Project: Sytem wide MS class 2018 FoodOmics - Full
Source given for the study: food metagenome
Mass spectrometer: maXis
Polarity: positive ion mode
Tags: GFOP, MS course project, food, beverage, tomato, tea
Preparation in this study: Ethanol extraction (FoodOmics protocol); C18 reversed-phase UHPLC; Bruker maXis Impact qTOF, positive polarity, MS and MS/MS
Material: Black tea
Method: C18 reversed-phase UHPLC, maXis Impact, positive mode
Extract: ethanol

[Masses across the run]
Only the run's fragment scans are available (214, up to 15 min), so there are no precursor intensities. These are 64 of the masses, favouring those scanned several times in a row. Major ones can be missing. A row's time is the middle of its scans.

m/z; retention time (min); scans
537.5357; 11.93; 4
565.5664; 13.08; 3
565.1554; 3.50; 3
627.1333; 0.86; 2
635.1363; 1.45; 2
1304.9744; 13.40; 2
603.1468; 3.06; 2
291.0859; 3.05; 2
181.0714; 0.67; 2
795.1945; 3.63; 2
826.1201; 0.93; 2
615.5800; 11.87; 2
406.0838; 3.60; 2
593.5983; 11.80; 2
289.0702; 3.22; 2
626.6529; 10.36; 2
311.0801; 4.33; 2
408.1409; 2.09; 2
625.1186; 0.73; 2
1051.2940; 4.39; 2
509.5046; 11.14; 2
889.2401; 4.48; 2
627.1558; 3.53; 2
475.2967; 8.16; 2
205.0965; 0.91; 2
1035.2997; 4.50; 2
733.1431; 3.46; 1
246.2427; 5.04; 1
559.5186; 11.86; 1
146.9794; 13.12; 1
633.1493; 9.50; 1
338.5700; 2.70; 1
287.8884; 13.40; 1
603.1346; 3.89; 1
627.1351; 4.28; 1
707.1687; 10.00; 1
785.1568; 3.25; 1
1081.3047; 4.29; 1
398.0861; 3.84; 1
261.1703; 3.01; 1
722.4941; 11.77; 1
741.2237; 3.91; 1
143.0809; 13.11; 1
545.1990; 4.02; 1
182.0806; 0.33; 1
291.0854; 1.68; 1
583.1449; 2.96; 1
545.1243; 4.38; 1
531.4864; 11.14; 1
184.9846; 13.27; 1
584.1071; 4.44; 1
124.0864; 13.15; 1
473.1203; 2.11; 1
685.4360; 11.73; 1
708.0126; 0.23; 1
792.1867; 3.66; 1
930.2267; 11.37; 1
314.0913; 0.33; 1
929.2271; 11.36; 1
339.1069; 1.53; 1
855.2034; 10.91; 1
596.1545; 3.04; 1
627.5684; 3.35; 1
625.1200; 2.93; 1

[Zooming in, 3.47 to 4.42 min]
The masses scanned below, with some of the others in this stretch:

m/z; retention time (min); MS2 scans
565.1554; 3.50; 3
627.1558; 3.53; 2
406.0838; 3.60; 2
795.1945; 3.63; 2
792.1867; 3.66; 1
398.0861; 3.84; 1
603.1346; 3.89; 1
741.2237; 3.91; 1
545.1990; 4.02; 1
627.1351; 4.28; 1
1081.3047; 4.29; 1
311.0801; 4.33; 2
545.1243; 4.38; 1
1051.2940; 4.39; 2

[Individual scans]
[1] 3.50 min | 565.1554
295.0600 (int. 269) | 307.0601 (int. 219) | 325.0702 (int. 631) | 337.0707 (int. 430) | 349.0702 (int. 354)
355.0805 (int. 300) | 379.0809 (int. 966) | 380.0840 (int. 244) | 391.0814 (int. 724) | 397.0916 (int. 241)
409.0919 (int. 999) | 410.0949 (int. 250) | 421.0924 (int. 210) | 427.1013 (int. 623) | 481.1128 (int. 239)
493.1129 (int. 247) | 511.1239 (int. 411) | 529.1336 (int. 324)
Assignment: The ion is C26H29O14+. Confidence 1.00.
Peak formulas, by exact mass:
- 295.0600: C17H11O5+
- 307.0601: C18H11O5+
- 325.0702: C18H13O6+
- 337.0707: C19H13O6+
- 355.0805: C19H15O7+
- 397.0916: C21H17O8+ (loss of C5H12O6)
- 427.1013: C22H19O9+ (loss of C4H10O5)
- 481.1128: C25H21O10+
- 493.1129: C26H21O10+
- 511.1239: C26H23O11+ (loss of 3 H2O)
- 529.1336: C26H25O12+ (loss of 2 H2O)

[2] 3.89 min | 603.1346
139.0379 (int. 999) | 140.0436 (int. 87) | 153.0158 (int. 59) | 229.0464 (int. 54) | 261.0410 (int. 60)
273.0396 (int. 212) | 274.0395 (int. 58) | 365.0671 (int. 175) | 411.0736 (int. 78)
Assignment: Ion C28H27O15+, likely [M+H]+ of C28H26O15; structure open. Confidence 0.82.
Peak formulas, by exact mass:
- 139.0379: C7H7O3+
- 273.0396: C14H9O6+
- 365.0671: C13H17O12+
- 411.0736: C14H19O14+ (loss of C14H8O)

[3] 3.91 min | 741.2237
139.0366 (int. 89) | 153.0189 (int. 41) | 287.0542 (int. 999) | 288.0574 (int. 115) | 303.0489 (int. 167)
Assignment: Ion C33H41O19+, likely [M+H]+ of C33H40O19; structure open. Confidence 0.92. Class: Flavonoids.
Peak formulas, by exact mass:
- 287.0542: C15H11O6+
- 303.0489: C15H11O7+
Structure candidates for C33H40O19 [M+H]+, most likely first:
- Kaempferol-3-Glucoside-2''-Rhamnoside-7-Rhamnoside, CC1OC(Oc2cc(O)c3c(=O)c(OC4OC(CO)C(O)C(O)C4OC4OC(C)C(O)C(O)C4O)c(-c4ccc(O)cc4)oc3c2)C(O)C(O)C1O, p=16%
- CC1OC(Oc2cc(O)c3c(=O)c(OC4OC(C)C(O)C(O)C4OC4OC(CO)C(O)C(O)C4O)c(-c4ccc(O)cc4)oc3c2)C(O)C(O)C1O, p=10%
- CC1OC(Oc2c(-c3ccc(O)cc3)oc3cc(OC4OC(CO)C(O)C(O)C4OC4OC(C)C(O)C(O)C4O)cc(O)c3c2=O)C(O)C(O)C1O, p=9%
- CC1OC(Oc2cc(O)c3c(=O)c(OC4OC(C)C(OC5OC(CO)C(O)C(O)C5O)C(O)C4O)c(-c4ccc(O)cc4)oc3c2)C(O)C(O)C1O, p=8%
- other, p=57%

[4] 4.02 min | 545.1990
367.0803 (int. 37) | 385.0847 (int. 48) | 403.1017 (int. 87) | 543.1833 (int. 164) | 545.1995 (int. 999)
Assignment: Best ion formula, uncertain: C26H34NaO11+.

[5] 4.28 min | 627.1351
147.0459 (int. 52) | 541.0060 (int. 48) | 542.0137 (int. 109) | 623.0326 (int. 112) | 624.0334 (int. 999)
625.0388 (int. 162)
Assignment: The ion is C30H27O15+. This scan alone may not settle the call. Much of the strong signal is not assigned to this ion.

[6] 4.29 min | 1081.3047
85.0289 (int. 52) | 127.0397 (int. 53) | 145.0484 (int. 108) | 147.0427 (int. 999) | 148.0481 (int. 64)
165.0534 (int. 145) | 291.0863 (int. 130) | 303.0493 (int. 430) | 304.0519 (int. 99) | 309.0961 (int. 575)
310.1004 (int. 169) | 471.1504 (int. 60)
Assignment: [M+H]+ of C48H56O28; a weak lead is CC1OC(OCC2OC(Oc3c(-c4ccc(O)c(O)c4)oc4cc(O)cc(O)c4c3=O)C(OC(=O)C=Cc3ccc(O)cc3)C(OC3OC(CO)C(O)C(O)C3O)C2O)C(O)C(OC2OC(CO)C(O)C(O)C2O)C1O or something close to it. Confidence 0.53. Class: Flavonoids.
Peak formulas, by exact mass:
- 85.0289: C4H5O2+
- 127.0397: C6H7O3+
- 145.0484: C6H9O4+
- 147.0427: C9H7O2+
- 165.0534: C9H9O3+
- 291.0863: C15H15O6+
- 303.0493: C15H11O7+
- 309.0961: C15H17O7+
Structure candidates for C48H56O28 [M+H]+, most likely first:
- CC1OC(OCC2OC(Oc3c(-c4ccc(O)c(O)c4)oc4cc(O)cc(O)c4c3=O)C(OC(=O)C=Cc3ccc(O)cc3)C(OC3OC(CO)C(O)C(O)C3O)C2O)C(O)C(OC2OC(CO)C(O)C(O)C2O)C1O, p=11%
- other, p=89%

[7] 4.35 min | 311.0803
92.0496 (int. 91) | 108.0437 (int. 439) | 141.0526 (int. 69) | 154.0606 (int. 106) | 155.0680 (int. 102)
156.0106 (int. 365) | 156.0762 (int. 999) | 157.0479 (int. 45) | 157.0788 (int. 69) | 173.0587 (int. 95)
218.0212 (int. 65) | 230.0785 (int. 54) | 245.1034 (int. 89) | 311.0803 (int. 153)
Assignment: Likely Sulfadimethoxine, COc1cc(NS(=O)(=O)c2ccc(N)cc2)nc(OC)n1 (C12H14N4O4S, [M+H]+). Confidence 0.79. Class: Benzene and substituted derivatives.
Peak formulas, by exact mass:
- 92.0496: C6H6N+ from *c1ccc(N)cc1
- 108.0437: C6H6NO+
- 154.0606: C6H8N3O2+ from *Nc1cc(OC)nc(OC)n1
- 156.0106: C6H6NO2S+ from *S(=O)(=O)c1ccc(N)cc1
- 156.0762: C6H10N3O2+ from *Nc1cc(OC)nc(OC)n1
- 157.0479: C7H9O4+ (loss of C5H6N4S)
- 218.0212: C6H8N3O4S+ from *S(=O)(=O)Nc1cc(OC)nc(OC)n1
- 245.1034: C12H13N4O2+ (loss of H2O2S)
- 311.0803: precursor
Structure candidates for C12H14N4O4S [M+H]+, most likely first:
- Sulfadimethoxine, COc1cc(NS(=O)(=O)c2ccc(N)cc2)nc(OC)n1, p=79%
- sulphamoprine, COc1cc(OC)nc(NS(=O)(=O)c2ccc(N)cc2)n1, p=9%
- Sulfadoxine, COc1ncnc(NS(=O)(=O)c2ccc(N)cc2)c1OC, p=5%
- other, p=7%

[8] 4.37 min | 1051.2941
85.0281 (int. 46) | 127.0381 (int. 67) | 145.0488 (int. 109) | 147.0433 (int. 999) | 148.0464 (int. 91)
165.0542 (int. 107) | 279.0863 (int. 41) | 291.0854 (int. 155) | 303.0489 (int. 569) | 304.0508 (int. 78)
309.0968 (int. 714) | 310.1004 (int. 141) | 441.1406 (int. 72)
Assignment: Ion C47H55O27+, likely [M+H]+ of C47H54O27; structure open. Confidence 0.97. Class: Flavonoids.
Peak formulas, by exact mass:
- 85.0281: C4H5O2+
- 127.0381: C6H7O3+
- 145.0488: C6H9O4+
- 147.0433: C9H7O2+
- 165.0542: C9H9O3+
- 279.0863: C14H15O6+
- 291.0854: C15H15O6+
- 303.0489: C15H11O7+
- 309.0968: C15H17O7+
Structure candidates for C47H54O27 [M+H]+, most likely first:
- Camelliquercetiside A, CC1OC(OCC2OC(Oc3c(-c4ccc(O)c(O)c4)oc4cc(O)cc(O)c4c3=O)C(OC(=O)C=Cc3ccc(O)cc3)C(OC3OCC(O)C(O)C3O)C2O)C(O)C(OC2OC(CO)C(O)C(O)C2O)C1O, p=11%
- other, p=89%

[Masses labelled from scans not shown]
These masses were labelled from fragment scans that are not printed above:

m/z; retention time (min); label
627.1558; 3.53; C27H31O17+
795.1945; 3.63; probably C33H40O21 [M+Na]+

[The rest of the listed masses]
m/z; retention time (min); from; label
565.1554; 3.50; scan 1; C26H29O14+
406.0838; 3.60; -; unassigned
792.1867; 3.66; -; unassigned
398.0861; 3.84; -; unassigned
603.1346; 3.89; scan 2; probably C28H26O15 [M+H]+
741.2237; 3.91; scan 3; probably C33H40O19 [M+H]+
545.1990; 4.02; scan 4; tentatively C26H34NaO11+
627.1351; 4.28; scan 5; probably C30H27O15+ (the spectrum may be mixed)
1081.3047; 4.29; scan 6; tentatively CC1OC(OCC2OC(Oc3c(-c4ccc(O)c(O)c4)oc4cc(O)cc(O)c4c3=O)C(OC(=O)C=Cc3ccc(O)cc3)C(OC3OC(CO)C(O)C(O)C3O)C2O)C(O)C(OC2OC(CO)C(O)C(O)C2O)C1O or an isomer, C48H56O28 [M+H]+
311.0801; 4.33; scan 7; likely Sulfadimethoxine, C12H14N4O4S [M+H]+, often an added standard
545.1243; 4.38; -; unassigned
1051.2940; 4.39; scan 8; probably C47H54O27 [M+H]+